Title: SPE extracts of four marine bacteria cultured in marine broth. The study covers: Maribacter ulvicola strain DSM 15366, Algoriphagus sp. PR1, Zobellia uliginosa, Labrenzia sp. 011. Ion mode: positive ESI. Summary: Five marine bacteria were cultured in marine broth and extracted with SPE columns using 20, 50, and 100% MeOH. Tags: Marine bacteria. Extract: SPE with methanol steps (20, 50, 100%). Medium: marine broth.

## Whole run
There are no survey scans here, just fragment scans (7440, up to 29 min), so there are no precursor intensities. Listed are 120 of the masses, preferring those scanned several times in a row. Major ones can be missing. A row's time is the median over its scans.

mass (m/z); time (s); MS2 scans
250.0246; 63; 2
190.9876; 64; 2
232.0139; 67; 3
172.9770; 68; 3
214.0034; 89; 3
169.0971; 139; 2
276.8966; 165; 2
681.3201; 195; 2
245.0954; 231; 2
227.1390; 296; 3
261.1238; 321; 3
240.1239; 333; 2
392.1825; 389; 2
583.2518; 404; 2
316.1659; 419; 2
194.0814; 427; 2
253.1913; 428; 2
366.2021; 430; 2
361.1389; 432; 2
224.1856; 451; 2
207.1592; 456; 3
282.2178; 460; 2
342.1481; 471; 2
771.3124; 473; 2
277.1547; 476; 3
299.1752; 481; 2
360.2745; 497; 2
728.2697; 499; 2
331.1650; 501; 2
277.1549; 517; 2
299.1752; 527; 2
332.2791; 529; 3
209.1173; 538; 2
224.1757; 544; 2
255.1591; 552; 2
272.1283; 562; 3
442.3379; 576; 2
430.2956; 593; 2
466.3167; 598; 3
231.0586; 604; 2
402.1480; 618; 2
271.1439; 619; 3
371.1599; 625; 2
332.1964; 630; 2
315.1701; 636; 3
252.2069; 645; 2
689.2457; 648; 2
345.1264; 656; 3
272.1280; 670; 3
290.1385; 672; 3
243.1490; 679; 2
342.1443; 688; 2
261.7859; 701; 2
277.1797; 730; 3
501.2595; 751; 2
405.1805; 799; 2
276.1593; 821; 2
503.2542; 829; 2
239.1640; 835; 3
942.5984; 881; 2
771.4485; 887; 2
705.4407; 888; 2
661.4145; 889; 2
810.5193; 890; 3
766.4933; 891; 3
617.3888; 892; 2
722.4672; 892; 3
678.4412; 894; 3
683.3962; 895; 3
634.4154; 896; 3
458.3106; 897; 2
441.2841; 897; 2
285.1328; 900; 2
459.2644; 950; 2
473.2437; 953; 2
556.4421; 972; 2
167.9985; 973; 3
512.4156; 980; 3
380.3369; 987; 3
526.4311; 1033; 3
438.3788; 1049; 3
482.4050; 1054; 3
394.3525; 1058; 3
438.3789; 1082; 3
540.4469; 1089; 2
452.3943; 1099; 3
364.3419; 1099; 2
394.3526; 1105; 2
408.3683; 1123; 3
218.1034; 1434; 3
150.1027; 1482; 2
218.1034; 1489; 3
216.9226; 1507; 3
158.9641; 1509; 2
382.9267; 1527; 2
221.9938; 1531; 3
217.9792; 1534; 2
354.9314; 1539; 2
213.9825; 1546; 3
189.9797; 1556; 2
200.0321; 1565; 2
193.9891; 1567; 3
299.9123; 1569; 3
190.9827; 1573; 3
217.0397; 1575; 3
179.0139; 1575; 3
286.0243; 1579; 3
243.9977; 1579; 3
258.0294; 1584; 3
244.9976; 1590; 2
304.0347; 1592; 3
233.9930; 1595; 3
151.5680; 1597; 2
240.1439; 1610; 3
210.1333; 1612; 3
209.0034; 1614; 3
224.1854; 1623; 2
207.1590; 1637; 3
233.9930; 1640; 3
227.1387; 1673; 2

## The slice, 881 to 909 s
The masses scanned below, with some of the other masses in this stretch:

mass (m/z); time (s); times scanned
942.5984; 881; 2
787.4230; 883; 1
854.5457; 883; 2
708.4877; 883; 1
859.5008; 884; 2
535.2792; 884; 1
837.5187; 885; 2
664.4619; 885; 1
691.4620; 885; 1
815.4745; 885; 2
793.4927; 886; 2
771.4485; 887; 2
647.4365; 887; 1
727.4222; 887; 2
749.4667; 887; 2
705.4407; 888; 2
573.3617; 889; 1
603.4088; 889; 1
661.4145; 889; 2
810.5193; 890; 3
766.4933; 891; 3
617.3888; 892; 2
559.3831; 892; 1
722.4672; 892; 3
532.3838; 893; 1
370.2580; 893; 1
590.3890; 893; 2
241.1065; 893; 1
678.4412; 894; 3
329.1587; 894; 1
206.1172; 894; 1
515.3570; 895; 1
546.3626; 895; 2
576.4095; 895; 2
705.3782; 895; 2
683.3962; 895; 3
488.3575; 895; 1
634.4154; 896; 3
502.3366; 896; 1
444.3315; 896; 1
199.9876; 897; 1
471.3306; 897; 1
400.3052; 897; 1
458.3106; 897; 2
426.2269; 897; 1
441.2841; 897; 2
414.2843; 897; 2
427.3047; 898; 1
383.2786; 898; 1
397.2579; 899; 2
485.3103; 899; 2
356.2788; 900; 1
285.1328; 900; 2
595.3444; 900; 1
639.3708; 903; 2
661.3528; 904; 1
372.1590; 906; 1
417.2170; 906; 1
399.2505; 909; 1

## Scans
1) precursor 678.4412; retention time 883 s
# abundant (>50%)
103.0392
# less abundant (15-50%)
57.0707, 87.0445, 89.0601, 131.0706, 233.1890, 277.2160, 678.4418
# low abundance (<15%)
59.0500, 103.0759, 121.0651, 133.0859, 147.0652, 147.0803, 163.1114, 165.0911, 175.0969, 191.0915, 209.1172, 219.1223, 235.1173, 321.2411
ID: Ion C34H64NO12+, likely [M+NH4]+ of C34H60O12; structure open.
Structure candidates for C34H60O12 [M+NH4]+, most likely first: CC(C)(C)CC(C)(C)c1ccc(OCCOCCOCCOCCOCCOCCOCCOCCOCCOCC(=O)O)cc1 (in silico) (0.13) | CCCCCCCCc1ccc(OCCOCCOCCOCCOCCOCCOCCOCCOCCOCC(=O)O)cc1 (0.09) | none of these (0.78)

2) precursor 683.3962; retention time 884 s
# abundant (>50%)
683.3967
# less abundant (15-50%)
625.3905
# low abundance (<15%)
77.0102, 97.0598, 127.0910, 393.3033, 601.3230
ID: Appears at about the same time as scan 1, and together they fit one molecule, C34H60O12, as [M+NH4]+ there and [M+Na]+ here. That would make the ion C34H60NaO12+.

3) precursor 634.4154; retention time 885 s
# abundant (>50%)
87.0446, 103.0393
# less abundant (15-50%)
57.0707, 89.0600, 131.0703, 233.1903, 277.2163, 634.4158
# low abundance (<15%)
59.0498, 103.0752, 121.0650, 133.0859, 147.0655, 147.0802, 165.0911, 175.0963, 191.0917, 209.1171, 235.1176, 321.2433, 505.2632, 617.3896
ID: Ion C32H60NO11+, likely [M+NH4]+ of C32H56O11; structure open.
Structure candidates for C32H56O11 [M+NH4]+, most likely first: CC(C)(C)CC(C)(C)c1ccc(OCCOCCOCCOCCOCCOCCOCCOCCOCC(=O)O)cc1 (in silico) (0.09) | CCCCCCCCc1ccccc1OCCOCCOCCOCCOCCOCCOCCOCCOCC(=O)O (0.06) | CCCCCCCCc1ccc(OCCOCCOCCOCCOCCOCCOCCOCCOCC(=O)O)cc1 (0.03) | none of these (0.82)

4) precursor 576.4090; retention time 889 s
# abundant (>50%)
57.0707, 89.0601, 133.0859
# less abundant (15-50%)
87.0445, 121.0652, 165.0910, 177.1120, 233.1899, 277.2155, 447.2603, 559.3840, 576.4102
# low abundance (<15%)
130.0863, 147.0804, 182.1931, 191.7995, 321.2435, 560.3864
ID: The ion is C30H58NO9+.

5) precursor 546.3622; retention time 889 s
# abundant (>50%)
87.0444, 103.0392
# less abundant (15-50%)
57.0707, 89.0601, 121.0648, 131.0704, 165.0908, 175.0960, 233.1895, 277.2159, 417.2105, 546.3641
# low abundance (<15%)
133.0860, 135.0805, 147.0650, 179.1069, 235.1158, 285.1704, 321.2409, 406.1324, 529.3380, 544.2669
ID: Ion C28H52NO9+, likely [M+NH4]+ of C28H48O9; structure open.
Structure candidates for C28H48O9 [M+NH4]+, most likely first: CC(C)(C)CC(C)(C)c1ccc(OCCOCCOCCOCCOCCOCCOCC(=O)O)cc1 (in silico) (0.22) | CCCCCCCCc1ccc(OCCOCCOCCOCCOCCOCCOCC(=O)O)cc1 (0.06) | none of these (0.72)

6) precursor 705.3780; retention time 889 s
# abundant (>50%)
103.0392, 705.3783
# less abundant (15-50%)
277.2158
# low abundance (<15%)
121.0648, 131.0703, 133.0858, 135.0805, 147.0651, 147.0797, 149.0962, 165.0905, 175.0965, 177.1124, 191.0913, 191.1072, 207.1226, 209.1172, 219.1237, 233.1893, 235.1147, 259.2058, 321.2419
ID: Elutes with scan 1, and the two masses fit one molecule, C34H60O12, as [M+NH4]+ there and [M+2Na-H]+ here. Going by this scan only: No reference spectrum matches. Candidate ion formulas, none certain: C45H53O7+, score 0.31. By mass alone: 121.0648 C8H9O+, 103.0392 C4H7O3+.

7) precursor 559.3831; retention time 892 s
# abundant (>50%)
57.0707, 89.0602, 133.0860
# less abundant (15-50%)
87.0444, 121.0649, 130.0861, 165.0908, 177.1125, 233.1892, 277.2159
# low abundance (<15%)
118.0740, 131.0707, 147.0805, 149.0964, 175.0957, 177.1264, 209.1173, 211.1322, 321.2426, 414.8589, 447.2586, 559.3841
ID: [M+H]+ of C30H54O9; best candidate, uncertain: Anapoe-X-114, CC(C)(C)CC(C)(C)c1ccc(OCCOCCOCCOCCOCCOCCOCCOCCO)cc1. Class: Benzene and substituted derivatives.
Structure candidates for C30H54O9 [M+H]+, most likely first: Anapoe-X-114, CC(C)(C)CC(C)(C)c1ccc(OCCOCCOCCOCCOCCOCCOCCOCCO)cc1 (0.70) | none of these (0.30)

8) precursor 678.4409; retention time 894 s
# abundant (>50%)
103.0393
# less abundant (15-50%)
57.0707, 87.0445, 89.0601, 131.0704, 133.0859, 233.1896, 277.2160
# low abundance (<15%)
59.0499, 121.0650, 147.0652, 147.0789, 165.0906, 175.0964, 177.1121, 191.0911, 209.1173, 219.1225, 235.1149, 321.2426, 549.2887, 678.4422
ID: Ion C34H64NO12+, likely [M+NH4]+ of C34H60O12; structure open.
Structure candidates for C34H60O12 [M+NH4]+, most likely first: CC(C)(C)CC(C)(C)c1ccc(OCCOCCOCCOCCOCCOCCOCCOCCOCCOCC(=O)O)cc1 (in silico) (0.13) | CCCCCCCCc1ccc(OCCOCCOCCOCCOCCOCCOCCOCCOCCOCC(=O)O)cc1 (0.09) | none of these (0.78)

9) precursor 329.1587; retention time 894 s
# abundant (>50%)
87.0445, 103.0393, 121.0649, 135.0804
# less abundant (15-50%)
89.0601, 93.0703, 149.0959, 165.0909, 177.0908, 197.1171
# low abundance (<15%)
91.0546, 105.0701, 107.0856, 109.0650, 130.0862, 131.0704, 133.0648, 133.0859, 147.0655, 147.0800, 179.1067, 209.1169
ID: [M+H]+ of C16H24O7; a weak lead is O=C(O)COCCOCCOCCOCCOc1ccccc1 or something close to it.
Structure candidates for C16H24O7 [M+H]+, most likely first: O=C(O)COCCOCCOCCOCCOc1ccccc1 (0.16) | none of these (0.84)

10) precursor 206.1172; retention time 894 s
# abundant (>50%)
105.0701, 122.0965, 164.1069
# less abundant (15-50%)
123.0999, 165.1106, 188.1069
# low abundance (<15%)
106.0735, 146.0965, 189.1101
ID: Ion C12H16NO2+, likely [M+H]+ of C12H15NO2; structure open.

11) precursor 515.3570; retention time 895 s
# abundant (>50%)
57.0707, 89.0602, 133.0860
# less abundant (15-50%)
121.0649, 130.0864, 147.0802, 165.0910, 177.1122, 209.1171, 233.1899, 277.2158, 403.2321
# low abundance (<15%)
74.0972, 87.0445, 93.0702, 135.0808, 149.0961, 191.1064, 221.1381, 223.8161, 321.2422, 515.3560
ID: [M+H]+ of C28H50O8, probably CC(C)(C)CC(C)(C)c1ccc(OCCOCCOCCOCCOCCOCCOCCO)cc1.
Structure candidates for C28H50O8 [M+H]+, most likely first: CC(C)(C)CC(C)(C)c1ccc(OCCOCCOCCOCCOCCOCCOCCO)cc1 (0.72) | none of these (0.28)

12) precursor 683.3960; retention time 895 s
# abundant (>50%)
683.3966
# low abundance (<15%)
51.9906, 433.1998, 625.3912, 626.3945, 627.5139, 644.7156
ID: This mass peaks at the same time as that of scan 1, and the two masses fit one molecule, C34H60O12, as [M+NH4]+ there and [M+Na]+ here. That would make the ion C34H60NaO12+.

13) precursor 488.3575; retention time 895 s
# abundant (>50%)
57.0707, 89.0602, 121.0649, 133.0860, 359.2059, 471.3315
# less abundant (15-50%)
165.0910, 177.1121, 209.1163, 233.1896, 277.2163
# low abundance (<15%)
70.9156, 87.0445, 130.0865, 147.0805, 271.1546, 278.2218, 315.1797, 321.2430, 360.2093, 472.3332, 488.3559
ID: [M+NH4]+ of C26H46O7, probably CC(C)(C)CC(C)(C)c1ccc(OCCOCCOCCOCCOCCOCCO)cc1.
Structure candidates for C26H46O7 [M+NH4]+, most likely first: CC(C)(C)CC(C)(C)c1ccc(OCCOCCOCCOCCOCCOCCO)cc1 (0.78) | none of these (0.22)

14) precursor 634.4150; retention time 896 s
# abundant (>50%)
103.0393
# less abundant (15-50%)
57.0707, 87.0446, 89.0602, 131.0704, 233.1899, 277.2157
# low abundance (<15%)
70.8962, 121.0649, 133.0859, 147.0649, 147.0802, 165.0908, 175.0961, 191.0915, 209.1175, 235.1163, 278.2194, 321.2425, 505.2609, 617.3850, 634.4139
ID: Ion C32H60NO11+, likely [M+NH4]+ of C32H56O11; structure open. Class: Benzene and substituted derivatives.
Structure candidates for C32H56O11 [M+NH4]+, most likely first: CC(C)(C)CC(C)(C)c1ccc(OCCOCCOCCOCCOCCOCCOCCOCCOCC(=O)O)cc1 (in silico) (0.09) | CCCCCCCCc1ccccc1OCCOCCOCCOCCOCCOCCOCCOCCOCC(=O)O (0.06) | CCCCCCCCc1ccc(OCCOCCOCCOCCOCCOCCOCCOCCOCC(=O)O)cc1 (0.03) | none of these (0.82)

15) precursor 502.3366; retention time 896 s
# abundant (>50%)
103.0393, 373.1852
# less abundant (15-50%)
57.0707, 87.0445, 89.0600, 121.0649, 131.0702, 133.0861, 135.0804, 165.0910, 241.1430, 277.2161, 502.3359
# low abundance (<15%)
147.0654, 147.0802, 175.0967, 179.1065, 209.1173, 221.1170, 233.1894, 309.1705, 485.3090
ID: [M+NH4]+ of C26H44O8; best candidate, uncertain: CC(C)(C)CC(C)(C)c1ccc(OCCOCCOCCOCCOCCOCC(=O)O)cc1.
Structure candidates for C26H44O8 [M+NH4]+, most likely first: CC(C)(C)CC(C)(C)c1ccc(OCCOCCOCCOCCOCCOCC(=O)O)cc1 (0.58) | CCCCCCCCc1ccc(OCCOCCOCCOCCOCCOCC(=O)O)cc1 (0.12) | CCCCCC(C)(C)c1ccc(OCCOCCOCCOCCOCCOCC(=O)O)cc1 (0.03) | none of these (0.27)

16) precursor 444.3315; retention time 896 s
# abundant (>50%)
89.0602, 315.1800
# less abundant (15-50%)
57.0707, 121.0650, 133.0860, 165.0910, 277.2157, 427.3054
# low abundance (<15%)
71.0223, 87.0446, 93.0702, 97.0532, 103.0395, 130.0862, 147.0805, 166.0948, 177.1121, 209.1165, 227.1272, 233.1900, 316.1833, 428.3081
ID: The ion is C24H46NO6+. Class: Benzene and substituted derivatives.

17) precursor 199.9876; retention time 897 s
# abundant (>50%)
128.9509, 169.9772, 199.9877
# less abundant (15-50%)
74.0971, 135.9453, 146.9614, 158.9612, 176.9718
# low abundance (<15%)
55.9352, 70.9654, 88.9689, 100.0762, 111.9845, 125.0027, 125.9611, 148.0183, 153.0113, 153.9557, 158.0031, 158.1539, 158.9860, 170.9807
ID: Probably not a sample metabolite as such: iron adduct ion, FeC5H8N2O3+.

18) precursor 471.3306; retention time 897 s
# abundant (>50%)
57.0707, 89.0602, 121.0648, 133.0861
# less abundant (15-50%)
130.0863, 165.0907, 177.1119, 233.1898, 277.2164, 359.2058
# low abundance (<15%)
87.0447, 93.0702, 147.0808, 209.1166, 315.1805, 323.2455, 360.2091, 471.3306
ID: Elutes with scan 13, and the two masses fit one molecule, C26H46O7, as [M+NH4]+ there and [M+H]+ here. [M+H]+ of C26H46O7, probably CC(C)(C)CC(C)(C)c1ccc(OCCOCCOCCOCCOCCOCCO)cc1. Class: Benzene and substituted derivatives.
Structure candidates for C26H46O7 [M+H]+, most likely first: CC(C)(C)CC(C)(C)c1ccc(OCCOCCOCCOCCOCCOCCO)cc1 (0.77) | none of these (0.23)

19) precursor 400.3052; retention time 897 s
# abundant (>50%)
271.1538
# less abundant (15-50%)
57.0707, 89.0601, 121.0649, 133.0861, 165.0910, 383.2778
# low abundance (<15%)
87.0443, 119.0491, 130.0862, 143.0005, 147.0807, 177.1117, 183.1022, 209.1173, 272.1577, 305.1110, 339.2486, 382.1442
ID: [M+NH4]+ of C22H38O5, probably Triton X-45(n=4), CC(C)(C)CC(C)(C)c1ccc(OCCOCCOCCOCCO)cc1. Class: Benzene and substituted derivatives.
Structure candidates for C22H38O5 [M+NH4]+, most likely first: Triton X-45(n=4), CC(C)(C)CC(C)(C)c1ccc(OCCOCCOCCOCCO)cc1 (0.79) | none of these (0.21)

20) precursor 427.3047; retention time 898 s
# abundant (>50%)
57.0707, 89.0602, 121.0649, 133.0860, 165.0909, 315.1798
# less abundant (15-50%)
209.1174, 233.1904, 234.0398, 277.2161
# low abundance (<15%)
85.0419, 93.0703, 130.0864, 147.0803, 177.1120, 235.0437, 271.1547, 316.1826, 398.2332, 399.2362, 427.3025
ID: [M+H]+ of C24H42O6; best candidate, uncertain: CC(C)(C)CC(C)(C)c1ccc(OCCOCCOCCOCCOCCO)cc1. Class: Benzene and substituted derivatives.
Structure candidates for C24H42O6 [M+H]+, most likely first: CC(C)(C)CC(C)(C)c1ccc(OCCOCCOCCOCCOCCO)cc1 (0.69) | none of these (0.31)

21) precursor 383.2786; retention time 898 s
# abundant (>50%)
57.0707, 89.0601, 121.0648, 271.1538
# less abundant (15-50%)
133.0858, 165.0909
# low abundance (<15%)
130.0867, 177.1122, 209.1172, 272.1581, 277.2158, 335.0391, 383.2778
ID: Comes out with scan 19, and together they fit one molecule, C22H38O5, as [M+NH4]+ there and [M+H]+ here. [M+H]+ of C22H38O5, probably Triton X-45(n=4), CC(C)(C)CC(C)(C)c1ccc(OCCOCCOCCOCCO)cc1. Class: Benzene and substituted derivatives.
Structure candidates for C22H38O5 [M+H]+, most likely first: Triton X-45(n=4), CC(C)(C)CC(C)(C)c1ccc(OCCOCCOCCOCCO)cc1 (0.77) | none of these (0.23)

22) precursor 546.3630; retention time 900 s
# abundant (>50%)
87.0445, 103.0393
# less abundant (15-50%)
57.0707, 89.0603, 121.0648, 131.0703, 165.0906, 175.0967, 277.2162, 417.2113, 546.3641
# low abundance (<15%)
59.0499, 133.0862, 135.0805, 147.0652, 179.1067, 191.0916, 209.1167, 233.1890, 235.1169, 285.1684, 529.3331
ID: Ion C28H52NO9+, likely [M+NH4]+ of C28H48O9; structure open.
Structure candidates for C28H48O9 [M+NH4]+, most likely first: CC(C)(C)CC(C)(C)c1ccc(OCCOCCOCCOCCOCCOCCOCC(=O)O)cc1 (in silico) (0.22) | CCCCCCCCc1ccc(OCCOCCOCCOCCOCCOCCOCC(=O)O)cc1 (0.06) | none of these (0.72)

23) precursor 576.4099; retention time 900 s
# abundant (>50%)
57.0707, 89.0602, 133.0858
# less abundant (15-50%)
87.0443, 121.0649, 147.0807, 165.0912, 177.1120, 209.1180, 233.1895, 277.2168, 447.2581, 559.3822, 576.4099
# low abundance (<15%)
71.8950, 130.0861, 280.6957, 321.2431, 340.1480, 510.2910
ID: Elutes with scan 7, and together they fit one molecule, C30H54O9, as [M+H]+ there and [M+NH4]+ here. So this ion is probably C30H58NO9+.

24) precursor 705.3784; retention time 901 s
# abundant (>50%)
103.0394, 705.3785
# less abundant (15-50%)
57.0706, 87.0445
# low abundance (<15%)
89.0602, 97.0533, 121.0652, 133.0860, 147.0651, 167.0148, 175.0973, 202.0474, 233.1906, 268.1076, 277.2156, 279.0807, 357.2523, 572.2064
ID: This mass peaks at the same time as that of scan 1, and together they fit one molecule, C34H60O12, as [M+NH4]+ there and [M+2Na-H]+ here. Going by this scan only: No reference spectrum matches. No formula scored well. By mass alone: 133.0860 C6H13O3+, 103.0394 C4H7O3+, 89.0602 C4H9O2+, 87.0445 C4H7O2+, 57.0706 C4H9+.

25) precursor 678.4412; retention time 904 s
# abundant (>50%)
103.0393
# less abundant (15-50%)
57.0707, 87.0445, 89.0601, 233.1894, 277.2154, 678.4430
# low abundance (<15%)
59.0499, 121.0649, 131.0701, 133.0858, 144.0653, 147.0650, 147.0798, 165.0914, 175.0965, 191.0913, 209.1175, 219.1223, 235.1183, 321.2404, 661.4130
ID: Ion C34H64NO12+, likely [M+NH4]+ of C34H60O12; structure open.
Structure candidates for C34H60O12 [M+NH4]+, most likely first: CC(C)(C)CC(C)(C)c1ccc(OCCOCCOCCOCCOCCOCCOCCOCCOCCOCC(=O)O)cc1 (in silico) (0.13) | CCCCCCCCc1ccc(OCCOCCOCCOCCOCCOCCOCCOCCOCCOCC(=O)O)cc1 (0.09) | none of these (0.78)

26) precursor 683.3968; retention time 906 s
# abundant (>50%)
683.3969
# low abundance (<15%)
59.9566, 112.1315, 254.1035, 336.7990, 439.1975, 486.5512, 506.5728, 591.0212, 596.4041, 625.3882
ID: This mass peaks at the same time as that of scan 1, and together they fit one molecule, C34H60O12, as [M+NH4]+ there and [M+Na]+ here. So this ion is probably C34H60NaO12+.

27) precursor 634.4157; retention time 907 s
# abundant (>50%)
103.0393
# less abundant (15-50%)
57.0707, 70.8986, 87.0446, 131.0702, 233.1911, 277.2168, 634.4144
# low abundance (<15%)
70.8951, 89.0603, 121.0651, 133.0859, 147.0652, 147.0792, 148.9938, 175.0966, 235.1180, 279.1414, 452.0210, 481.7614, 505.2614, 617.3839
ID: Ion C32H60NO11+, likely [M+NH4]+ of C32H56O11; structure open. Class: Benzene and substituted derivatives.
Structure candidates for C32H56O11 [M+NH4]+, most likely first: CC(C)(C)CC(C)(C)c1ccc(OCCOCCOCCOCCOCCOCCOCCOCCOCC(=O)O)cc1 (in silico) (0.09) | CCCCCCCCc1ccccc1OCCOCCOCCOCCOCCOCCOCCOCCOCC(=O)O (0.06) | CCCCCCCCc1ccc(OCCOCCOCCOCCOCCOCCOCCOCCOCC(=O)O)cc1 (0.03) | none of these (0.82)

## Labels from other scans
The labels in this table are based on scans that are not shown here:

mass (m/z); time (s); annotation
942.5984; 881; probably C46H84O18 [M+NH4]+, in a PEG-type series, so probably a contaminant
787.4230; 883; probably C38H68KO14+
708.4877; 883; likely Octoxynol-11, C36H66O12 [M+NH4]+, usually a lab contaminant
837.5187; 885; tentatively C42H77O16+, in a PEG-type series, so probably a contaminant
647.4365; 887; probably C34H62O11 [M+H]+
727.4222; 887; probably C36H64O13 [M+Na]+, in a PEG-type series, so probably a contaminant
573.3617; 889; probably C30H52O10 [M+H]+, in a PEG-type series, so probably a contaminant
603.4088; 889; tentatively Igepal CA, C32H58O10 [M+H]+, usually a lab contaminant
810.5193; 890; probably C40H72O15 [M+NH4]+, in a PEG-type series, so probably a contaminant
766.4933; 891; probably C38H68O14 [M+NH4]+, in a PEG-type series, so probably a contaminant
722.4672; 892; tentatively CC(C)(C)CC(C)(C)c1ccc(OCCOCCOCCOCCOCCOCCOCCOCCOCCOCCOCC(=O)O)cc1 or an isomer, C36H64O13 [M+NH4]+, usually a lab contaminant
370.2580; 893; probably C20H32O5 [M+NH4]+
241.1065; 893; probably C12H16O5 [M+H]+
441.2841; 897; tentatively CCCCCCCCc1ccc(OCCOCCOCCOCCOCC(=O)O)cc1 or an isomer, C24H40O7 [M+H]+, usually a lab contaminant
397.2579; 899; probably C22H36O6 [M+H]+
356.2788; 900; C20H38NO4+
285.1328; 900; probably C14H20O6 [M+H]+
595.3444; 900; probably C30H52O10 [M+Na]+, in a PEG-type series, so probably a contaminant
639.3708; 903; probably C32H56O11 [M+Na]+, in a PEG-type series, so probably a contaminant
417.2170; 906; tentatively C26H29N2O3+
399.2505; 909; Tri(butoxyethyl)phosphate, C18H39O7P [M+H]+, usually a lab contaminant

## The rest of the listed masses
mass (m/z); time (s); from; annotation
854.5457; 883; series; probably a PEG-type polymer or detergent, in a series 44.026 Da apart in neutral mass
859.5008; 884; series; probably a PEG-type polymer or detergent, in a series 44.026 Da apart in neutral mass
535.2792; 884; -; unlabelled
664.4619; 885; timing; probably [M+NH4]+ of the molecule that gives 647.4365 (C34H62O11)
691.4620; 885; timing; probably [M+H]+ of the molecule that gives 708.4877 (likely Octoxynol-11), usually a lab contaminant
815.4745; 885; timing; probably [M+Na]+ of the molecule that gives 810.5193 (C40H72O15), in a PEG-type series, so probably a contaminant
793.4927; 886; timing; probably [M+H]+ of the molecule that gives 810.5193 (C40H72O15), in a PEG-type series, so probably a contaminant
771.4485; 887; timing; probably [M+Na]+ of the molecule that gives 766.4933 (C38H68O14), in a PEG-type series, so probably a contaminant
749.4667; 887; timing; probably [M+H]+ of the molecule that gives 766.4933 (C38H68O14), in a PEG-type series, so probably a contaminant
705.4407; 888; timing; probably [M+H]+ of the molecule that gives 722.4672 (C36H64O13), usually a lab contaminant
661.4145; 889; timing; probably [M+H]+ of the molecule that gives 678.4412 (C34H60O12), in a PEG-type series, so probably a contaminant
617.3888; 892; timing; probably [M+H]+ of the molecule that gives 634.4154 (C32H56O11), in a PEG-type series, so probably a contaminant
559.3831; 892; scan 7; tentatively Anapoe-X-114, C30H54O9 [M+H]+, usually a lab contaminant
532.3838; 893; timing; probably [M+NH4]+ of the molecule that gives 515.3570 (C28H50O8), usually a lab contaminant
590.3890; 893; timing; probably [M+NH4]+ of the molecule that gives 573.3617 (C30H52O10), in a PEG-type series, so probably a contaminant
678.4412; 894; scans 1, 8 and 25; probably C34H60O12 [M+NH4]+, in a PEG-type series, so probably a contaminant
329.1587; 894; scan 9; tentatively O=C(O)COCCOCCOCCOCCOc1ccccc1 or an isomer, C16H24O7 [M+H]+, usually a lab contaminant
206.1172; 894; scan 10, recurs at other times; probably C12H15NO2 [M+H]+ (perhaps background, or a peak's tail)
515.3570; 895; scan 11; likely CC(C)(C)CC(C)(C)c1ccc(OCCOCCOCCOCCOCCOCCOCCO)cc1, C28H50O8 [M+H]+, usually a lab contaminant
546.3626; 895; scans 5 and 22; probably C28H48O9 [M+NH4]+, in a PEG-type series, so probably a contaminant
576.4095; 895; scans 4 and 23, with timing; probably [M+NH4]+ of the molecule that gives 559.3831 (tentatively Anapoe-X-114), usually a lab contaminant
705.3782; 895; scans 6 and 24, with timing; probably [M+2Na-H]+ of the molecule that gives 678.4412 (C34H60O12), in a PEG-type series, so probably a contaminant
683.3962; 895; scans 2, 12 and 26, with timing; probably [M+Na]+ of the molecule that gives 678.4412 (C34H60O12), in a PEG-type series, so probably a contaminant
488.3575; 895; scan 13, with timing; probably [M+NH4]+ of the molecule that gives 471.3306 (C26H46O7), usually a lab contaminant
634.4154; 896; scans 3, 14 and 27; probably C32H56O11 [M+NH4]+, in a PEG-type series, so probably a contaminant
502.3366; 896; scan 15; tentatively CC(C)(C)CC(C)(C)c1ccc(OCCOCCOCCOCCOCCOCC(=O)O)cc1, C26H44O8 [M+NH4]+, usually a lab contaminant
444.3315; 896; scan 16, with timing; probably [M+NH4]+ of the molecule that gives 427.3047 (tentatively CC(C)(C)CC(C)(C)c1ccc(OCCOCCOCCOCCOCCO)cc1), usually a lab contaminant
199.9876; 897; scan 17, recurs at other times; probably an iron adduct ion (perhaps background, or a peak's tail)
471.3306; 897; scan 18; likely CC(C)(C)CC(C)(C)c1ccc(OCCOCCOCCOCCOCCOCCO)cc1, C26H46O7 [M+H]+, usually a lab contaminant
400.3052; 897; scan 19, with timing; probably [M+NH4]+ of the molecule that gives 383.2786 (likely Triton X-45(n=4)), usually a lab contaminant
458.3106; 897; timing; probably [M+NH4]+ of the molecule that gives 441.2841 (tentatively CCCCCCCCc1ccc(OCCOCCOCCOCCOCC(=O)O)cc1 or an isomer), usually a lab contaminant
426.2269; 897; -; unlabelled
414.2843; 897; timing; probably [M+NH4]+ of the molecule that gives 397.2579 (C22H36O6)
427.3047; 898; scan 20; tentatively CC(C)(C)CC(C)(C)c1ccc(OCCOCCOCCOCCOCCO)cc1, C24H42O6 [M+H]+, usually a lab contaminant
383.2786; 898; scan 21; likely Triton X-45(n=4), C22H38O5 [M+H]+, usually a lab contaminant
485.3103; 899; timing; probably [M+H]+ of the molecule that gives 502.3366 (C26H44O8), usually a lab contaminant
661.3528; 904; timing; probably [M+2Na-H]+ of the molecule that gives 639.3708 (C32H56O11), in a PEG-type series, so probably a contaminant
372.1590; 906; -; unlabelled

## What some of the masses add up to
- At 883 s, 2 masses probably come from one molecule, likely Octoxynol-11 (C36H66O12), usually a lab contaminant: 708.4877 [M+NH4]+ and 691.4620 [M+H]+.
- At 887 s, 2 masses probably come from one molecule, C34H62O11: 647.4365 [M+H]+ and 664.4619 [M+NH4]+.
- At 889 s, 2 masses probably come from one molecule, C30H52O10, in a PEG-type series, so probably a contaminant: 573.3617 [M+H]+ and 590.3890 [M+NH4]+.
- At 890 s, 3 masses probably come from one molecule, C40H72O15, in a PEG-type series, so probably a contaminant: 810.5193 [M+NH4]+, 793.4927 [M+H]+ and 815.4745 [M+Na]+.
- At 891 s, 3 masses probably come from one molecule, C38H68O14, in a PEG-type series, so probably a contaminant: 766.4933 [M+NH4]+, 749.4667 [M+H]+ and 771.4485 [M+Na]+.
- At 892 s, 2 masses probably come from one molecule, tentatively Anapoe-X-114 (C30H54O9), usually a lab contaminant: 559.3831 [M+H]+ and 576.4095 [M+NH4]+.
- At 892 s, 2 masses probably come from one molecule, tentatively CC(C)(C)CC(C)(C)c1ccc(OCCOCCOCCOCCOCCOCCOCCOCCOCCOCCOCC(=O)O)cc1 or an isomer (C36H64O13), usually a lab contaminant: 722.4672 [M+NH4]+ and 705.4407 [M+H]+.
- At 894 s, 4 masses probably come from one molecule, C34H60O12, in a PEG-type series, so probably a contaminant: 678.4412 [M+NH4]+, 661.4145 [M+H]+, 683.3962 [M+Na]+ and 705.3782 [M+2Na-H]+.
- At 895 s, 2 masses probably come from one molecule, likely CC(C)(C)CC(C)(C)c1ccc(OCCOCCOCCOCCOCCOCCOCCO)cc1 (C28H50O8), usually a lab contaminant: 515.3570 [M+H]+ and 532.3838 [M+NH4]+.
- At 896 s, 2 masses probably come from one molecule, C32H56O11, in a PEG-type series, so probably a contaminant: 634.4154 [M+NH4]+ and 617.3888 [M+H]+.
- At 896 s, 2 masses probably come from one molecule, tentatively CC(C)(C)CC(C)(C)c1ccc(OCCOCCOCCOCCOCCOCC(=O)O)cc1 (C26H44O8), usually a lab contaminant: 502.3366 [M+NH4]+ and 485.3103 [M+H]+.
- At 897 s, 2 masses probably come from one molecule, likely CC(C)(C)CC(C)(C)c1ccc(OCCOCCOCCOCCOCCOCCO)cc1 (C26H46O7), usually a lab contaminant: 471.3306 [M+H]+ and 488.3575 [M+NH4]+.
- At 897 s, 2 masses probably come from one molecule, tentatively CCCCCCCCc1ccc(OCCOCCOCCOCCOCC(=O)O)cc1 or an isomer (C24H40O7), usually a lab contaminant: 441.2841 [M+H]+ and 458.3106 [M+NH4]+.
- At 898 s, 2 masses probably come from one molecule, tentatively CC(C)(C)CC(C)(C)c1ccc(OCCOCCOCCOCCOCCO)cc1 (C24H42O6), usually a lab contaminant: 427.3047 [M+H]+ and 444.3315 [M+NH4]+.
- At 898 s, 2 masses probably come from one molecule, likely Triton X-45(n=4) (C22H38O5), usually a lab contaminant: 383.2786 [M+H]+ and 400.3052 [M+NH4]+.
- At 899 s, 2 masses probably come from one molecule, C22H36O6: 397.2579 [M+H]+ and 414.2843 [M+NH4]+.
- At 903 s, 2 masses probably come from one molecule, C32H56O11, in a PEG-type series, so probably a contaminant: 639.3708 [M+Na]+ and 661.3528 [M+2Na-H]+.